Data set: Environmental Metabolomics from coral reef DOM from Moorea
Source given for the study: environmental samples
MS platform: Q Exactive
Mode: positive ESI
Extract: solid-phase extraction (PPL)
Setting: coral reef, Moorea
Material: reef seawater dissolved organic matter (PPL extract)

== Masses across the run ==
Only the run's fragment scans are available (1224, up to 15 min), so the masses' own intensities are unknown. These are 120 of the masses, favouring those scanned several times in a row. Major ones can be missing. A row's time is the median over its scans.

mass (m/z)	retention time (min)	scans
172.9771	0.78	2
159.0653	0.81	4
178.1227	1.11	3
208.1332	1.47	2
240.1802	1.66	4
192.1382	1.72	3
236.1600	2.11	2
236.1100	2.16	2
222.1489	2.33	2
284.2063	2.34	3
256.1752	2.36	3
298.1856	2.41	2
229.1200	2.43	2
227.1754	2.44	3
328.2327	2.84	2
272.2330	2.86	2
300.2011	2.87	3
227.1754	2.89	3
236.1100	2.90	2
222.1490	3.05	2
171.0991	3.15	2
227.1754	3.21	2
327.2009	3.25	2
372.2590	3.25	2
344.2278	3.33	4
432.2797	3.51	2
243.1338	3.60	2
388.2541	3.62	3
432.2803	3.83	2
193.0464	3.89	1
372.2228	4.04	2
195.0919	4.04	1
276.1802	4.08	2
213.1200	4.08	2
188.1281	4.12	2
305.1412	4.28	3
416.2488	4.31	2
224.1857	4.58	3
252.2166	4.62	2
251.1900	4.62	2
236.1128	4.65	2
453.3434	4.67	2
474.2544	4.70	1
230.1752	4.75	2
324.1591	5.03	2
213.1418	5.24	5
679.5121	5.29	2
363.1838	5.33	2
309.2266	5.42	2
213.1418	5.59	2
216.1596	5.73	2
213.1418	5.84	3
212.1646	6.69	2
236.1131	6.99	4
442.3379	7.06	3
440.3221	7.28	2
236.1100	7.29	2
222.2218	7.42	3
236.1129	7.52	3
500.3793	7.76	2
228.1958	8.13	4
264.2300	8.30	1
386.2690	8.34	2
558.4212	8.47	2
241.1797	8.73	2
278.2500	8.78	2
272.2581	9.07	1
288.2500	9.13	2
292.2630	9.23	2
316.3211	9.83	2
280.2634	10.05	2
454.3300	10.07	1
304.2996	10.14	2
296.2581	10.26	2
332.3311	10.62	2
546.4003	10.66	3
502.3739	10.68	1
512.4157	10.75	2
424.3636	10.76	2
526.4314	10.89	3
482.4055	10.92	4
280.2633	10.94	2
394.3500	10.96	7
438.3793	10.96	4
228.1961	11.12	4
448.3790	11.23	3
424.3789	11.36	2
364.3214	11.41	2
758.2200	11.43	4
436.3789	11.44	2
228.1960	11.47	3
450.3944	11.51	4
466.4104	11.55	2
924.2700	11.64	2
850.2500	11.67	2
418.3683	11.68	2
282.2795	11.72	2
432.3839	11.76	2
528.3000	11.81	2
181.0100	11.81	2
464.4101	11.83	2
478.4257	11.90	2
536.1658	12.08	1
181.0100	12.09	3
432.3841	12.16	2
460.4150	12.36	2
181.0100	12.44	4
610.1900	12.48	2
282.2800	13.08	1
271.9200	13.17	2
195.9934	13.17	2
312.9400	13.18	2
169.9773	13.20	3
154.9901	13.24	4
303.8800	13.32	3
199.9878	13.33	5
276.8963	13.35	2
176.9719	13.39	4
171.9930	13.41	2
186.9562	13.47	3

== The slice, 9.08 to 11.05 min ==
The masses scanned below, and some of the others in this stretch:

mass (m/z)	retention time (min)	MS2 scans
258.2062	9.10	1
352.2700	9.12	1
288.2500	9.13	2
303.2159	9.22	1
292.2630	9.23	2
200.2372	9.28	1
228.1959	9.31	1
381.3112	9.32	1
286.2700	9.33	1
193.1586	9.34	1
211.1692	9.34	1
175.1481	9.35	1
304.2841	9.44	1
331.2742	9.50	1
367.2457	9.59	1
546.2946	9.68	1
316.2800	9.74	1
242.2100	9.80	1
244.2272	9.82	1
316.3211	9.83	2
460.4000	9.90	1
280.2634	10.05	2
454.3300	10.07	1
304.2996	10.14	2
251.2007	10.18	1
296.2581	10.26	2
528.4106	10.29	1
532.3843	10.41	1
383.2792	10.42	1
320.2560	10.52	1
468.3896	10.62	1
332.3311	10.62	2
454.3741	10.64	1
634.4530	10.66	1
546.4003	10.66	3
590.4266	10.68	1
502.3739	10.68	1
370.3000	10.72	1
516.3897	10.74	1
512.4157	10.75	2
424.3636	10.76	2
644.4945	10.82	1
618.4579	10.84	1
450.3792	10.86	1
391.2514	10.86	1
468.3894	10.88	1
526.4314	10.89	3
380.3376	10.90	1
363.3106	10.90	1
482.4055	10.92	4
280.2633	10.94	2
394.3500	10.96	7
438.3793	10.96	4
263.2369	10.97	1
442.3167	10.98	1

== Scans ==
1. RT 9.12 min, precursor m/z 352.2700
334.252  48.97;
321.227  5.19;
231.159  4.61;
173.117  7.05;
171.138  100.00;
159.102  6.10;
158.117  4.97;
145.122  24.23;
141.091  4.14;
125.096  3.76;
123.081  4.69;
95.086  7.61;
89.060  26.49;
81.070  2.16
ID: Fragments with one fitting formula: 145.122 C8H17O2+, 95.086 C7H11+, 89.060 C4H9O2+. Commonly read as 89.060 (polyethylene glycol unit), though other structures fit.

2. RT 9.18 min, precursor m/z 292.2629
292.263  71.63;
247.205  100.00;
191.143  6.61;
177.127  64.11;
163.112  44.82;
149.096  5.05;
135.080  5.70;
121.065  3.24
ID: Composition C19H34NO+; not identified further. (p = 1.00)

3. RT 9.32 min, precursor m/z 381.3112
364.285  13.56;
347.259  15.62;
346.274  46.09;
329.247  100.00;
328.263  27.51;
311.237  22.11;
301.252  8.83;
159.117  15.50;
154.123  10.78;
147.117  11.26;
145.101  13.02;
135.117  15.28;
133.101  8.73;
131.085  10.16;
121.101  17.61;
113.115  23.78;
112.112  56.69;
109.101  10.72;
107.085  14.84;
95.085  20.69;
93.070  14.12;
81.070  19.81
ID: Tentative composition C22H41N2O3+. A better scan would help confirm this. (p = 0.76)

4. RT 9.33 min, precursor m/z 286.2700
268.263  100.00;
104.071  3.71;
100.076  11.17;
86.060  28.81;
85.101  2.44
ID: Fragments with one fitting formula: 86.060 C4H8NO+.

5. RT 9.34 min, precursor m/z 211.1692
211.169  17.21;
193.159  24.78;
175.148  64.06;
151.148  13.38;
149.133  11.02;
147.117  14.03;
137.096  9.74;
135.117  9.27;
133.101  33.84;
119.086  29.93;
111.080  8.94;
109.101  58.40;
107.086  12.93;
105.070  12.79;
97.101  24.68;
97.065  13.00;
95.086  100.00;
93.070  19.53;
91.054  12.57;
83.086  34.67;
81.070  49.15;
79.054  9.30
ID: Assigned ions: 175.148 C13H19+, 109.101 C8H13+, 95.086 C7H11+. Probably FA 13:1;O, C13H24O3, as [M+H-H2O]+. (p = 0.73)

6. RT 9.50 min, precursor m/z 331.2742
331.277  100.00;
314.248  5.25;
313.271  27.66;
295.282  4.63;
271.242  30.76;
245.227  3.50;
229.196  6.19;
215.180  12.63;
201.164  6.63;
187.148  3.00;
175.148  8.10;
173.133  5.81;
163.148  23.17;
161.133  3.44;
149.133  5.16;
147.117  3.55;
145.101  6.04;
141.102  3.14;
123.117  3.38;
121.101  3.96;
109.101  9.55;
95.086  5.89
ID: Losses from the precursor: NH3 to 314.248. Fragments with one fitting formula: 173.133 C13H17+, 163.148 C12H19+, 145.101 C11H13+, 109.101 C8H13+, 95.086 C7H11+.

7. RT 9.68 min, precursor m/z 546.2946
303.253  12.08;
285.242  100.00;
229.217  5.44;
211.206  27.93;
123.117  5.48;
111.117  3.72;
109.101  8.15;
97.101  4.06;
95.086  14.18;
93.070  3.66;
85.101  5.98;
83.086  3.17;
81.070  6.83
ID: Tentatively the lipid SQMG 14:0 (C23H44O11S, [M+NH4]+). (p = 0.67)

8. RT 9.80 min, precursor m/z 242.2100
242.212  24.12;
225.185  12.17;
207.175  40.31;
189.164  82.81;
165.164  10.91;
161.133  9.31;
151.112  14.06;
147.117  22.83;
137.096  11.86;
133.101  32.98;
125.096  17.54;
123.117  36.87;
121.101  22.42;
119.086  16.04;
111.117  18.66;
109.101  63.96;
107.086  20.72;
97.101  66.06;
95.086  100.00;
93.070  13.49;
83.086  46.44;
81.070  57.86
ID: Composition C14H28NO2+; not identified further. (p = 1.00)

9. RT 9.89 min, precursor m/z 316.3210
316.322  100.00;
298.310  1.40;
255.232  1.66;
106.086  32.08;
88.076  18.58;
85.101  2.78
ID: Assigned product ions: 298.310 C19H40NO+, 85.101 C6H13+. Composition C19H42NO2+; not identified further. (p = 1.00)

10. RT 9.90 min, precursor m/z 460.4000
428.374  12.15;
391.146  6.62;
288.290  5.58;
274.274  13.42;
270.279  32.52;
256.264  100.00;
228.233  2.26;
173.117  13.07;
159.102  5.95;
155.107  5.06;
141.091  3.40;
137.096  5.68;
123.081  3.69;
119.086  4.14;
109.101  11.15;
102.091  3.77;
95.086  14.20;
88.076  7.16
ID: Fragment formulas: 270.279 C17H36NO+, 256.264 C16H34NO+, 95.086 C7H11+. Tentative composition C26H54NO5+. (p = 0.81)

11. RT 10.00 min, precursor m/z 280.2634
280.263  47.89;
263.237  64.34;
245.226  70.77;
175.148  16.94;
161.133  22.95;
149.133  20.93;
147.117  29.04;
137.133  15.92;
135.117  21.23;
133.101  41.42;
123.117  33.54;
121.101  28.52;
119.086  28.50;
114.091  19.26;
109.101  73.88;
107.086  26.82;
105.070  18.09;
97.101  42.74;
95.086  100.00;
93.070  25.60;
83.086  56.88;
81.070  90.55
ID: Peaks explained: 109.101 C8H13+, 95.086 C7H11+, 81.070 C6H9+. Composition C18H34NO+; not identified further. (p = 0.99) Likely class: Fatty Acyls.

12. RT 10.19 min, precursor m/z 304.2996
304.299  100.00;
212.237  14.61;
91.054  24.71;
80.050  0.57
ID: Composition C21H38N+; not identified further. (p = 1.00) Likely class: Benzene and substituted derivatives.

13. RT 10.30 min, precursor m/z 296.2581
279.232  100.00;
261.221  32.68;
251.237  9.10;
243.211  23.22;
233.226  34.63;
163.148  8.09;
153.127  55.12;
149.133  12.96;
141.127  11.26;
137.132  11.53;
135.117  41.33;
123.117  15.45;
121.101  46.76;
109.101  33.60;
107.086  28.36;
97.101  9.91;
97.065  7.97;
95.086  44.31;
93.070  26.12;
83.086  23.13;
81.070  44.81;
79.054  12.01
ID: Composition C18H34NO2+; not identified further. (p = 1.00)

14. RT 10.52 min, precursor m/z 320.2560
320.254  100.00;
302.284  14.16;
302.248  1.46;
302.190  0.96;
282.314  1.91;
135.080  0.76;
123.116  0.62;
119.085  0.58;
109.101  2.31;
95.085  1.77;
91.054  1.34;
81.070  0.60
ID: Tentative composition C18H35NNaO2+. Another ion of the same compound would help confirm this.

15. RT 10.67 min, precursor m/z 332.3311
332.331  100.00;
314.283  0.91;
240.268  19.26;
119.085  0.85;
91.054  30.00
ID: [M]+ of C23H42N: Benzyl-dimethyl-tetradecylammonium, CCCCCCCCCCCCCC[N+](C)(C)Cc1ccccc1, or an isomer much like it. (p = 0.99) Likely class: Benzene and substituted derivatives.

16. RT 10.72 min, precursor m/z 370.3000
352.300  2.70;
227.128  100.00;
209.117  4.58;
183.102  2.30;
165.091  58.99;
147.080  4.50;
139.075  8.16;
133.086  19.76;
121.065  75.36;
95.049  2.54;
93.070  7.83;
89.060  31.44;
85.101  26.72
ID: Fragments with one fitting formula: 133.086 C6H13O3+, 121.065 C8H9O+, 93.070 C7H9+, 89.060 C4H9O2+, 85.101 C6H13+. Commonly read as 133.086 (polyethylene glycol unit), 89.060 (polyethylene glycol unit), though other structures fit.

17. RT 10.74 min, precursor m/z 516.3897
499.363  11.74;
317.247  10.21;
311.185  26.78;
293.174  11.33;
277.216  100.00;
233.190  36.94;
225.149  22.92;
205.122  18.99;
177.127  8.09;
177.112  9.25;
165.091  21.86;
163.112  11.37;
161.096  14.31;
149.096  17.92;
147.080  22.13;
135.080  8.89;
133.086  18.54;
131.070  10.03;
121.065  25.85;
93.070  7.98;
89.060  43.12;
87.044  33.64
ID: Assigned product ions: 277.216 C18H29O2+, 233.190 C16H25O+. Ion C28H54NO7+, likely [M+NH4]+ of C28H50O7; structure open. (p = 0.88).
Possible structures for C28H50O7 [M+NH4]+ (probability):
0.07 CCOCCOCCOCCOCCOCCOCCOc1ccc(C(C)(C)CC(C)(C)C)cc1 (in silico)
0.04 CCCCCCCCCCc1ccc(OCCOCCOCCOCCOCCOCCO)cc1
0.89 something else

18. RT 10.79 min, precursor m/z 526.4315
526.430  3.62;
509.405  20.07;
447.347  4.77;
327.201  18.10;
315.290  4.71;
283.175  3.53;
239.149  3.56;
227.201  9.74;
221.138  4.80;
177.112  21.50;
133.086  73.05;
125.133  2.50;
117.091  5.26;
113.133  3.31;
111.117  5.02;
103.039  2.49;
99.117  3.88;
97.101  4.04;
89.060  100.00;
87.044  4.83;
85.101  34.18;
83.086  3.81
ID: Assigned product ions: 509.405 C27H57O8+, 85.101 C6H13+. Ion C27H60NO8+, likely [M+NH4]+ of C27H56O8; structure open. (p = 0.95). Likely class: Organooxygen compounds.
Possible structures for C27H56O8 [M+NH4]+ (probability):
0.19 CCCCCCCCCCCCCOCCOCCOCCOCCOCCOCCOCCO
0.10 CCCCCCCCCCCC(C)OCCOCCOCCOCCOCCOCCOCCO (in silico)
0.71 something else

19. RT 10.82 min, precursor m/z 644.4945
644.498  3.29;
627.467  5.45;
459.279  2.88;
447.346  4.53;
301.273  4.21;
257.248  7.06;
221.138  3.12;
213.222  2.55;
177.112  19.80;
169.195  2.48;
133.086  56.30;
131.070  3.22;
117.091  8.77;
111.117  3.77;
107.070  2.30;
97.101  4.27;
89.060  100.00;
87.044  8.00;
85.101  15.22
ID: Assigned product ions: 177.112 C8H17O4+, 133.086 C6H13O3+, 89.060 C4H9O2+. [M+NH4]+ of C32H66O11; a weak lead is CCCCCCCCCCCCOCCOCCOCCOCCOCCOCCOCCOCCOCCOCCO or something close to it. (p = 0.67) Likely class: Organooxygen compounds.

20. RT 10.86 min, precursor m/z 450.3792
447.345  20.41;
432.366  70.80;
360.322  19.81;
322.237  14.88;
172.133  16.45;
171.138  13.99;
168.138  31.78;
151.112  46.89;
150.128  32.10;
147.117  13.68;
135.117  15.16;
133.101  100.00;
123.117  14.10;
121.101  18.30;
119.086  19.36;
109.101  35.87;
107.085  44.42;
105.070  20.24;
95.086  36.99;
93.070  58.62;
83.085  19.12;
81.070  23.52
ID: Fragments with one fitting formula: 151.112 C10H15O+, 133.101 C10H13+, 107.085 C8H11+, 95.086 C7H11+, 93.070 C7H9+.

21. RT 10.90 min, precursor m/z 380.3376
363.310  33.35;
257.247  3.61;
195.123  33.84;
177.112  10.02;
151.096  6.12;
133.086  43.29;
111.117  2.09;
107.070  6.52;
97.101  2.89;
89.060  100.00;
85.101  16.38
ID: Fragments: 363.310 C20H43O5+, 195.123 C8H19O5+, 107.070 C4H11O3+, 85.101 C6H13+. [M+NH4]+ of C20H42O5; probably 3,6,9,12-Tetraoxatetracosan-1-ol, CCCCCCCCCCCCOCCOCCOCCOCCO or a near isomer. (p = 0.83)

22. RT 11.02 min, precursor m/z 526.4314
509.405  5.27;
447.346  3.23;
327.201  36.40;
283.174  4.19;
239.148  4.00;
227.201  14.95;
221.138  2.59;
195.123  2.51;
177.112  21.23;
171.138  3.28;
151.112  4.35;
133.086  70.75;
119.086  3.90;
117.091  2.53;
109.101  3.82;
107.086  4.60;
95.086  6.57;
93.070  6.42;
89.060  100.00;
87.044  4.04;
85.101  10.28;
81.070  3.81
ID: Ion C27H60NO8+, likely [M+NH4]+ of C27H56O8; structure open. (p = 0.96). Likely class: Organooxygen compounds.
Possible structures for C27H56O8 [M+NH4]+ (probability):
0.19 CCCCCCCCCCCCCOCCOCCOCCOCCOCCOCCOCCO
0.10 CCCCCCCCCCCC(C)OCCOCCOCCOCCOCCOCCOCCO (in silico)
0.71 something else

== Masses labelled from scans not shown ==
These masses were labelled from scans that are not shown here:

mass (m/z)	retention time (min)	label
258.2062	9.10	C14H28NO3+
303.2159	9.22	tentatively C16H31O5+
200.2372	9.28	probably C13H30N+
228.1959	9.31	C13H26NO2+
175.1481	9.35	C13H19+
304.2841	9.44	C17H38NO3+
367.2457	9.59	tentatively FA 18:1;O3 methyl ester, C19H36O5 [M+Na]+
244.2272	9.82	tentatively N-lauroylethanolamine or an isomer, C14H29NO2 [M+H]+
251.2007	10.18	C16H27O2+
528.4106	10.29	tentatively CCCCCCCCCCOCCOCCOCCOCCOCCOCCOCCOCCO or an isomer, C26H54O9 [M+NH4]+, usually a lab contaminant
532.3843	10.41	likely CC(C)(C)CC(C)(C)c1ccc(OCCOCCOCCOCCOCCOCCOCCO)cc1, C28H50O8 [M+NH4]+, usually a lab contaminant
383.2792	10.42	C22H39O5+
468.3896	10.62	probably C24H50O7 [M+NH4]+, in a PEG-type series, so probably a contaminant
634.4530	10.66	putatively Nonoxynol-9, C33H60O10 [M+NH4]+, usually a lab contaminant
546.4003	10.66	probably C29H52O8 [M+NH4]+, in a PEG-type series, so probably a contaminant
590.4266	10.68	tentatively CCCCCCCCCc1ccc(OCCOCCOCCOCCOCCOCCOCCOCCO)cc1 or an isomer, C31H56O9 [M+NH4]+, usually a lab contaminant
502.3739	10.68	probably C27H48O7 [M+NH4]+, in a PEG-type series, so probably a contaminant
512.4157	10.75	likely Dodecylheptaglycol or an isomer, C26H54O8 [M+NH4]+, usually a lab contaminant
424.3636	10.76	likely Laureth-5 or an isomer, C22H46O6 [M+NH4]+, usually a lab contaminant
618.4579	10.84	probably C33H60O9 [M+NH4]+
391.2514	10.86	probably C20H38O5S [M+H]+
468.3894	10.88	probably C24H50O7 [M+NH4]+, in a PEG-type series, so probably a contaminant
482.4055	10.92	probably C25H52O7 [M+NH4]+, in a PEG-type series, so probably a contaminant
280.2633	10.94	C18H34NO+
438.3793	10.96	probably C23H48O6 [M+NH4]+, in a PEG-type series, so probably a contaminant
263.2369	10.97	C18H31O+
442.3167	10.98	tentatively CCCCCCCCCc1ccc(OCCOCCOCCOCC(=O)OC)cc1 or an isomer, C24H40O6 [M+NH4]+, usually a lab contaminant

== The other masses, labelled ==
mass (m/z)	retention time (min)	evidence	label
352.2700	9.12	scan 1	unknown
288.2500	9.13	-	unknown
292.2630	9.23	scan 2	C19H34NO+
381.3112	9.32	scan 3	tentatively C22H41N2O3+
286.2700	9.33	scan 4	unknown
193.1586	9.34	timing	probably [M+H-2H2O]+ of the molecule that gives 211.1692 (likely FA 13:1;O)
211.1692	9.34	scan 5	likely FA 13:1;O, C13H24O3 [M+H-H2O]+
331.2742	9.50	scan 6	unknown
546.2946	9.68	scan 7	tentatively SQMG 14:0, C23H44O11S [M+NH4]+
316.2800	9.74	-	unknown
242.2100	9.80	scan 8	C14H28NO2+
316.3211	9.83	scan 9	C19H42NO2+
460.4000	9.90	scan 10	tentatively C26H54NO5+
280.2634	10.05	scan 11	C18H34NO+
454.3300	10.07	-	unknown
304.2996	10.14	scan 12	C21H38N+
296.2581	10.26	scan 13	C18H34NO2+
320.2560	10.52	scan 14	tentatively C18H35NNaO2+
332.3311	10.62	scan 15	Benzyl-dimethyl-tetradecylammonium or an isomer, C23H42N [M]+, usually a lab contaminant
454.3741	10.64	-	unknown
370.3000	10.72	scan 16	unknown
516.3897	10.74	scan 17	probably C28H50O7 [M+NH4]+
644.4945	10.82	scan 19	tentatively CCCCCCCCCCCCOCCOCCOCCOCCOCCOCCOCCOCCOCCOCCO or an isomer, C32H66O11 [M+NH4]+, usually a lab contaminant
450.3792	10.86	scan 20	unknown
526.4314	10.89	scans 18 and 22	probably C27H56O8 [M+NH4]+, in a PEG-type series, so probably a contaminant
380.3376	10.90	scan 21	likely 3,6,9,12-Tetraoxatetracosan-1-ol or an isomer, C20H42O5 [M+NH4]+, usually a lab contaminant
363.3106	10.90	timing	probably [M+H]+ of the molecule that gives 380.3376 (likely 3,6,9,12-Tetraoxatetracosan-1-ol or an isomer), usually a lab contaminant
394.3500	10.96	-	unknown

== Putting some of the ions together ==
- At 9.34 min, 2 masses probably come from one molecule, likely FA 13:1;O (C13H24O3): 211.1692 [M+H-H2O]+ and 193.1586 [M+H-2H2O]+.
- At 10.90 min, 2 masses probably come from one molecule, likely 3,6,9,12-Tetraoxatetracosan-1-ol or an isomer (C20H42O5), usually a lab contaminant: 380.3376 [M+NH4]+ and 363.3106 [M+H]+.